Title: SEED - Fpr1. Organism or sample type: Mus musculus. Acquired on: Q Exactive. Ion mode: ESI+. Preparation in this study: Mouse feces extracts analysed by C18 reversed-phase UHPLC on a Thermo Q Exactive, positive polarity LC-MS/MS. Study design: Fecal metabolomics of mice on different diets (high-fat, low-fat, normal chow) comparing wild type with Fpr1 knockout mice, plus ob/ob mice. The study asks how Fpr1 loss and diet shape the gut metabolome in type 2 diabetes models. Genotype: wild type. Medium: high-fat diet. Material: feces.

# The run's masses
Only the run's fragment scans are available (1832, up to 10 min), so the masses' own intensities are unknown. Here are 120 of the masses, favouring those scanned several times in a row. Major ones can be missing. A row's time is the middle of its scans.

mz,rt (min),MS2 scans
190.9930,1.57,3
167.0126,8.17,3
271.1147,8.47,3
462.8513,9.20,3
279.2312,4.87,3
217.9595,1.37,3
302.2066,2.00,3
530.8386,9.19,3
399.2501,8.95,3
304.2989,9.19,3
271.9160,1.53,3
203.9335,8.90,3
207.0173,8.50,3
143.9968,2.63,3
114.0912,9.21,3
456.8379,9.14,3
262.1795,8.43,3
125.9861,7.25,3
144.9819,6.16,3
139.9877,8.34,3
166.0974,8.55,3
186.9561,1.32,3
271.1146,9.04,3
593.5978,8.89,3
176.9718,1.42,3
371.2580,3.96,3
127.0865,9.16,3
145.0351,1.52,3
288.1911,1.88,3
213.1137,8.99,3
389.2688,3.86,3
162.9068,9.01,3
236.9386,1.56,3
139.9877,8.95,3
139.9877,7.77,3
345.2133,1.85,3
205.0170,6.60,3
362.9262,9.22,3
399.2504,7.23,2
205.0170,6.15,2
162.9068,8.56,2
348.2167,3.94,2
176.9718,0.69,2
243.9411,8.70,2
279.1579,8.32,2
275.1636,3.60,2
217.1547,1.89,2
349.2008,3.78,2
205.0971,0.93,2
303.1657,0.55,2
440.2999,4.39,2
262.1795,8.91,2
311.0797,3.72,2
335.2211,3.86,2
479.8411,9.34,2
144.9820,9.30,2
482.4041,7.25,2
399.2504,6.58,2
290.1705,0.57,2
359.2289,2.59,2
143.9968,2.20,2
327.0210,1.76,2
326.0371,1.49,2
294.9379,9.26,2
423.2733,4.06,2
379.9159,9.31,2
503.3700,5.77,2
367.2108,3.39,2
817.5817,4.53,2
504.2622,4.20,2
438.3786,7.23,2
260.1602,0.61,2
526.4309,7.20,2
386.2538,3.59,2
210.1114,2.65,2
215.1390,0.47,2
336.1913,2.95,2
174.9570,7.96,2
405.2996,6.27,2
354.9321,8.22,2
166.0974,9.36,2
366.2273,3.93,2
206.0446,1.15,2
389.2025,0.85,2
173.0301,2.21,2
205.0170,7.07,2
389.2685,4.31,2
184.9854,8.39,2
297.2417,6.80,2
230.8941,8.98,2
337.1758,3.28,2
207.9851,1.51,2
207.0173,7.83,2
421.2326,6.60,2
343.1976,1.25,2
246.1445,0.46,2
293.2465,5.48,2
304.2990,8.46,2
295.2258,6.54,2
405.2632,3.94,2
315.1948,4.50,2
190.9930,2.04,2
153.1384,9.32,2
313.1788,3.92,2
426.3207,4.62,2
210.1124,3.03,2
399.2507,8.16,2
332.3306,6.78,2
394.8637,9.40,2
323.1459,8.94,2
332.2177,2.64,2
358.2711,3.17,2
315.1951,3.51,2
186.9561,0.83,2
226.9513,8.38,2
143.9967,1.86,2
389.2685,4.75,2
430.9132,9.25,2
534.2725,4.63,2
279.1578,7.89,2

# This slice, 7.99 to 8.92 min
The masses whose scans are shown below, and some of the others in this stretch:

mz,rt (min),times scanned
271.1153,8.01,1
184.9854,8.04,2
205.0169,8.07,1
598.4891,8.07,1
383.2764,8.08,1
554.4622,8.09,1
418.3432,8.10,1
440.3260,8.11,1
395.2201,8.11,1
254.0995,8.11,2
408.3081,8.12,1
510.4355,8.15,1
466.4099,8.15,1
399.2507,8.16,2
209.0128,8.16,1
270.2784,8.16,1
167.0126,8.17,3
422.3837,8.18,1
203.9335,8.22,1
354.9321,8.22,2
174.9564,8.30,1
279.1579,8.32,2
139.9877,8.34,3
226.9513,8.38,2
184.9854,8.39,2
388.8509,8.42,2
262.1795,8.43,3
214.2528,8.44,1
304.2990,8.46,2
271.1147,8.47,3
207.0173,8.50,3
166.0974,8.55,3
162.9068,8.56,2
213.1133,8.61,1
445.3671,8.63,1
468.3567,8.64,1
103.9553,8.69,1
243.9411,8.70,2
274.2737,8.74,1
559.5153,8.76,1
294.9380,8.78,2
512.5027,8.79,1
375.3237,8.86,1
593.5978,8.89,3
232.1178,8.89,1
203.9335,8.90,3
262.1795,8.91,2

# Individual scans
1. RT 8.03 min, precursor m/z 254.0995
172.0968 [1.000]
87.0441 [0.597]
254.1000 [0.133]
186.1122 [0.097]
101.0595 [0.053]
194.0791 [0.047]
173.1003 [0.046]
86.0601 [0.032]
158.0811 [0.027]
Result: [M+Na]+ of C10H17NO5; best candidate, uncertain: 2-[acetyl(2-acetyloxyethyl)amino]ethyl acetate, CC(=O)OCCN(CCOC(C)=O)C(C)=O. Likely class: Carboxylic acids and derivatives.
Annotated peaks: 87.0441: C4H7O2+; 101.0595: C5H9O2+; 172.0968: C8H14NO3+ (loss of C2H3NaO2); 186.1122: C9H16NO3+ (loss of CHNaO2); 194.0791: C8H13NNaO3+ (loss of C2H4O2); 254.1000: C10H17NNaO5+ (precursor)
Candidates for C10H17NO5 [M+Na]+, with the chance of each: 2-[acetyl(2-acetyloxyethyl)amino]ethyl acetate, CC(=O)OCCN(CCOC(C)=O)C(C)=O (65%); other (35%)

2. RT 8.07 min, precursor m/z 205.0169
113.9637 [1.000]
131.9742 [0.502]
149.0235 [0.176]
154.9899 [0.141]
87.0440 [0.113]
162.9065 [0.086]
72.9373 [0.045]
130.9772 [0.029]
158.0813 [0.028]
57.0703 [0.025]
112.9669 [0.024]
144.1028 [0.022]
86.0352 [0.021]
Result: Reads as inorganic or metal-containing ion.

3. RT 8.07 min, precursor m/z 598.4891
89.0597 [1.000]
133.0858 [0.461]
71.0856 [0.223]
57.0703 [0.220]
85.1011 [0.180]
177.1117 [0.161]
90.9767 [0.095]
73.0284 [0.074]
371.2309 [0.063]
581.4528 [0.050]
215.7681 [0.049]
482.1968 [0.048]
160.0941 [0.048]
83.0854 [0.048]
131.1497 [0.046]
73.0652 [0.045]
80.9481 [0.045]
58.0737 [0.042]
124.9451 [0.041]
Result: Tentatively CCCCCCCCCCCCCCCOCCOCCOCCOCCOCCOCCOCCOCCO or a related isomer (C31H64O9, [M+NH4]+). Likely class: Organooxygen compounds.
Annotated peaks: 57.0703: C4H9+; 71.0856: C5H11+; 73.0284: C3H5O2+; 73.0652: C4H9O+; 83.0854: C6H11+; 85.1011: C6H13+

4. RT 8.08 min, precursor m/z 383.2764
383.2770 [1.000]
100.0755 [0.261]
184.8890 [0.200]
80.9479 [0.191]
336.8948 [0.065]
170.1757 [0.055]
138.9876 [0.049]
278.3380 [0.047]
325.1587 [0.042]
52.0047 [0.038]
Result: Composition C20H40NaO5+; not identified further. Another ion of the same compound would help confirm this.

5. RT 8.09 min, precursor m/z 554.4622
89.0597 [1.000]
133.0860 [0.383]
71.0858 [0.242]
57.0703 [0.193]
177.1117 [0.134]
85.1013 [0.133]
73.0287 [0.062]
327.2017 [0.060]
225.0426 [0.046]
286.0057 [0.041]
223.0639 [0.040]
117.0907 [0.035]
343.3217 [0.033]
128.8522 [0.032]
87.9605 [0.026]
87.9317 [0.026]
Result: Tentatively CCCCCCCCCCCCCCCOCCOCCOCCOCCOCCOCCOCCO or a related isomer (C29H60O8, [M+NH4]+). Likely class: Organooxygen compounds.
Annotated peaks: 57.0703: C4H9+; 71.0858: C5H11+; 73.0287: C3H5O2+; 85.1013: C6H13+; 327.2017: C14H31O8+

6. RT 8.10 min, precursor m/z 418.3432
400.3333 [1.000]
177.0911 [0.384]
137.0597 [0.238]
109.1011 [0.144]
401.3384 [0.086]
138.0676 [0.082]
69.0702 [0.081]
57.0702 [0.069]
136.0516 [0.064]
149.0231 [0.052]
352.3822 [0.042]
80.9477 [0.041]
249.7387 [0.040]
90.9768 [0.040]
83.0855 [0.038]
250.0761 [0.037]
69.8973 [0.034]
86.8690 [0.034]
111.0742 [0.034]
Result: Precursor loses H2O to 400.3333. Ranked ion formulas (unconfirmed): C25H44N3O2+ 0.83. Top candidate: [M+H]+ of C25H43N3O2. If C25H44N3O2+: assigned ions: 400.3333 C25H42N3O+, 177.0911 C11H13O2+, 137.0597 C8H9O2+, 109.1011 C8H13+, 69.0702 C5H9+, 57.0702 C4H9+.

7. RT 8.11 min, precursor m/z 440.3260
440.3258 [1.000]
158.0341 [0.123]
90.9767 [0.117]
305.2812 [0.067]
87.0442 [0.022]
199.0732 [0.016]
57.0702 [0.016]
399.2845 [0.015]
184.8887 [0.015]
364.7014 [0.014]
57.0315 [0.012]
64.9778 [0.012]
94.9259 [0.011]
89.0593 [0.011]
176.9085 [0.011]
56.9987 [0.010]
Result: Low-mass fragments fit 89.0593 C4H9O2+, 87.0442 C4H7O2+, 57.0702 C4H9+.

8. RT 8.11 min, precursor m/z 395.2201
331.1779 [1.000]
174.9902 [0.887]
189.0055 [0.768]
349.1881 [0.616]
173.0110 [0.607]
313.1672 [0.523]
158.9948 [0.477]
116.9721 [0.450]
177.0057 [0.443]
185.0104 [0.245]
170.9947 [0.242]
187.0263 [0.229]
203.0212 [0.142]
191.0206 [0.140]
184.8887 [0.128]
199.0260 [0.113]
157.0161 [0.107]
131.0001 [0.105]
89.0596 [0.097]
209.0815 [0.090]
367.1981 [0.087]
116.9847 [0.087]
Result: Low-mass fragments fit 89.0596 C4H9O2+.

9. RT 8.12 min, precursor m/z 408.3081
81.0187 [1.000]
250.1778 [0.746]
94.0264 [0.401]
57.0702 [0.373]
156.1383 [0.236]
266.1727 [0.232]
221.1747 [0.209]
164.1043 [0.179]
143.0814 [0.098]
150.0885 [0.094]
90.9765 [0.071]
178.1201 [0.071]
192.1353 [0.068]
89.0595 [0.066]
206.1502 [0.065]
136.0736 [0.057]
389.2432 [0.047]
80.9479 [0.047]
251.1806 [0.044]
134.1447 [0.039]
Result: Low-mass fragments fit 156.1383 C9H18NO+, 143.0814 C6H11N2O2+, 89.0595 C4H9O2+, 57.0702 C4H9+.

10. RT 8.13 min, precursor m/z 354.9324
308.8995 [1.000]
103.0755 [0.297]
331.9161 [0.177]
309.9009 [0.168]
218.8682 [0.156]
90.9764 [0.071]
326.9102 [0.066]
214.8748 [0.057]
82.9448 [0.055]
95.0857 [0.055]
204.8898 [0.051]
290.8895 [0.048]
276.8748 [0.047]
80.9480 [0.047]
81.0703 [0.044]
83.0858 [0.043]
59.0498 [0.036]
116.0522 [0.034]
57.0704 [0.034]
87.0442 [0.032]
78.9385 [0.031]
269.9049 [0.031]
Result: Reads as inorganic or metal-containing ion.

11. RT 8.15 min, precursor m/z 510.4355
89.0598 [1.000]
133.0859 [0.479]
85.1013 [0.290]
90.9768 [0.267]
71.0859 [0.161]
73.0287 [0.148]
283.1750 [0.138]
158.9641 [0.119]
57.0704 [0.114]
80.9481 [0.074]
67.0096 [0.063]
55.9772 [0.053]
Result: Tentatively CCCCCCCCCCCCCCCOCCOCCOCCOCCOCCOCCO or a related isomer (C27H56O7, [M+NH4]+). Likely class: Organooxygen compounds.
Annotated peaks: 57.0704: C4H9+; 71.0859: C5H11+; 73.0287: C3H5O2+; 85.1013: C6H13+; 283.1750: C12H27O7+

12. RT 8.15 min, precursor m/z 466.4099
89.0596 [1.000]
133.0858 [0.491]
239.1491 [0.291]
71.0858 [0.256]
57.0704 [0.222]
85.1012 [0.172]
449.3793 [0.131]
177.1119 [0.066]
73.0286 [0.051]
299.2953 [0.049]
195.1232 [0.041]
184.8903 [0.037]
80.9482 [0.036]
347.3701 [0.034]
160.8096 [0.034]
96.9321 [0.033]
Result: Tentatively CCCCCCCCCCCCCCCOCCOCCOCCOCCOCCO or a related isomer (C25H52O6, [M+NH4]+). Likely class: Organooxygen compounds.
Annotated peaks: 57.0704: C4H9+; 71.0858: C5H11+; 73.0286: C3H5O2+; 85.1012: C6H13+; 195.1232: C8H19O5+; 239.1491: C10H23O6+

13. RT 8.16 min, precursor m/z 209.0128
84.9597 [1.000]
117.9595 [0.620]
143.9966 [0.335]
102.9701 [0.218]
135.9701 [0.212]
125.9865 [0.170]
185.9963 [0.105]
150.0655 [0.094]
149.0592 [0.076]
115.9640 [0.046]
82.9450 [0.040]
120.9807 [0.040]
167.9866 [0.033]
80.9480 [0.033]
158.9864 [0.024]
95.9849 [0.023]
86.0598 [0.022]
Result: Reads as inorganic or metal-containing ion.

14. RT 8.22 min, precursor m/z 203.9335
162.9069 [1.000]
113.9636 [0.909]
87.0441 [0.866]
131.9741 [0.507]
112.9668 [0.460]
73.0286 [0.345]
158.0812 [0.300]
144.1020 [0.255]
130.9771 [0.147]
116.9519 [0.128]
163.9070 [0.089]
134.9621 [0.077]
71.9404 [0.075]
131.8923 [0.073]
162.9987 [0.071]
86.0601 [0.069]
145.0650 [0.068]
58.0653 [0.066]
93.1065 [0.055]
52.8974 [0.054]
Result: Not annotated.

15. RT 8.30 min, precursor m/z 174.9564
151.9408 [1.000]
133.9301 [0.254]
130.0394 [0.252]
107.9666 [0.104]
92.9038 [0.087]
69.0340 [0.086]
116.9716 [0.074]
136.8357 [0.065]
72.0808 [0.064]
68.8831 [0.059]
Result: Reads as inorganic or metal-containing ion.

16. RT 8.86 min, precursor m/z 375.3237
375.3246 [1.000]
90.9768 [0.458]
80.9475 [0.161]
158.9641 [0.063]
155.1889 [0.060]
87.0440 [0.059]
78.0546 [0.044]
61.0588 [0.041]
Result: Low-mass fragments fit 87.0440 C4H7O2+, 78.0546 C2H8NO2+.

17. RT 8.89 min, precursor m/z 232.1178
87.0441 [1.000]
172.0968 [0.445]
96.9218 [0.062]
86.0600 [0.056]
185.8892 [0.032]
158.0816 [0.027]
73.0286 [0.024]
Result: [M+H]+ of C10H17NO5; best candidate, uncertain: 2-[acetyl(2-acetyloxyethyl)amino]ethyl acetate, CC(=O)OCCN(CCOC(C)=O)C(C)=O. Likely class: Carboxylic acids and derivatives.
Annotated peaks: 86.0600: C4H8NO+; 87.0441: C4H7O2+; 172.0968: C8H14NO3+ (loss of C2H4O2)
Candidates for C10H17NO5 [M+H]+, with the chance of each: 2-[acetyl(2-acetyloxyethyl)amino]ethyl acetate, CC(=O)OCCN(CCOC(C)=O)C(C)=O (51%); other (49%)

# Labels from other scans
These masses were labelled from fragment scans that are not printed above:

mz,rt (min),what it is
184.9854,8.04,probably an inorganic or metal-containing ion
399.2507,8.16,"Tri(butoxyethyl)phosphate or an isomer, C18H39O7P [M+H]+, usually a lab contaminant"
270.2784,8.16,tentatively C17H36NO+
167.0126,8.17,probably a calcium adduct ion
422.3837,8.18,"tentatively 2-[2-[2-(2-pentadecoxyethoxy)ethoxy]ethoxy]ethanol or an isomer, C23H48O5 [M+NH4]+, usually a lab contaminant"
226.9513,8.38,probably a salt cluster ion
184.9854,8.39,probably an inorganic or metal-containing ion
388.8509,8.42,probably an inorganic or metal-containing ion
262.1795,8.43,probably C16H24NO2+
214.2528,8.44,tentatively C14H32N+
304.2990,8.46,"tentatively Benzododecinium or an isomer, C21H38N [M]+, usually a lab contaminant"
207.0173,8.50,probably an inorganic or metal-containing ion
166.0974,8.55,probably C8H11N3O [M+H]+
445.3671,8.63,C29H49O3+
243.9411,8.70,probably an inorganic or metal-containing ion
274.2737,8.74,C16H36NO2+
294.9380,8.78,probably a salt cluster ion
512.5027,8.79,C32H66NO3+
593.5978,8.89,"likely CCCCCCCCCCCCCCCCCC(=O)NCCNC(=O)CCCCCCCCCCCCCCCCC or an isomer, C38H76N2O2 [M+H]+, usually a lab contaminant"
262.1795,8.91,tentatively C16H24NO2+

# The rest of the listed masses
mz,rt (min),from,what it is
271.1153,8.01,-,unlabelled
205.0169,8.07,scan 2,probably an inorganic or metal-containing ion
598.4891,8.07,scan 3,"tentatively CCCCCCCCCCCCCCCOCCOCCOCCOCCOCCOCCOCCOCCO or an isomer, C31H64O9 [M+NH4]+, usually a lab contaminant"
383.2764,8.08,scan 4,probably C20H40NaO5+
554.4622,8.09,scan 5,"tentatively CCCCCCCCCCCCCCCOCCOCCOCCOCCOCCOCCOCCO or an isomer, C29H60O8 [M+NH4]+, usually a lab contaminant"
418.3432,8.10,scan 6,unlabelled
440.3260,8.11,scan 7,unlabelled
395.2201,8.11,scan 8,unlabelled
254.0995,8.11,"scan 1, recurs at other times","tentatively 2-[acetyl(2-acetyloxyethyl)amino]ethyl acetate, C10H17NO5 [M+Na]+, usually a lab contaminant (perhaps background, or a peak's tail)"
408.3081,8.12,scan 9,unlabelled
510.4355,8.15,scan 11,"tentatively CCCCCCCCCCCCCCCOCCOCCOCCOCCOCCOCCO or an isomer, C27H56O7 [M+NH4]+, usually a lab contaminant"
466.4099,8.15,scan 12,"tentatively CCCCCCCCCCCCCCCOCCOCCOCCOCCOCCO or an isomer, C25H52O6 [M+NH4]+, usually a lab contaminant"
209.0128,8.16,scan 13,probably an inorganic or metal-containing ion
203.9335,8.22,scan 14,unlabelled
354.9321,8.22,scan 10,probably an inorganic or metal-containing ion
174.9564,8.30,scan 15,probably an inorganic or metal-containing ion
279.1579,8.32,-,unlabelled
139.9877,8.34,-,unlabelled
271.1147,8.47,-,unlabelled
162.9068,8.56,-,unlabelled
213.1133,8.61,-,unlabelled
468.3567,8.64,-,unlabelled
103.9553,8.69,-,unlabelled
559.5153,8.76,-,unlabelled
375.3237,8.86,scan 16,unlabelled
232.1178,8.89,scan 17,"tentatively 2-[acetyl(2-acetyloxyethyl)amino]ethyl acetate, C10H17NO5 [M+H]+, usually a lab contaminant"
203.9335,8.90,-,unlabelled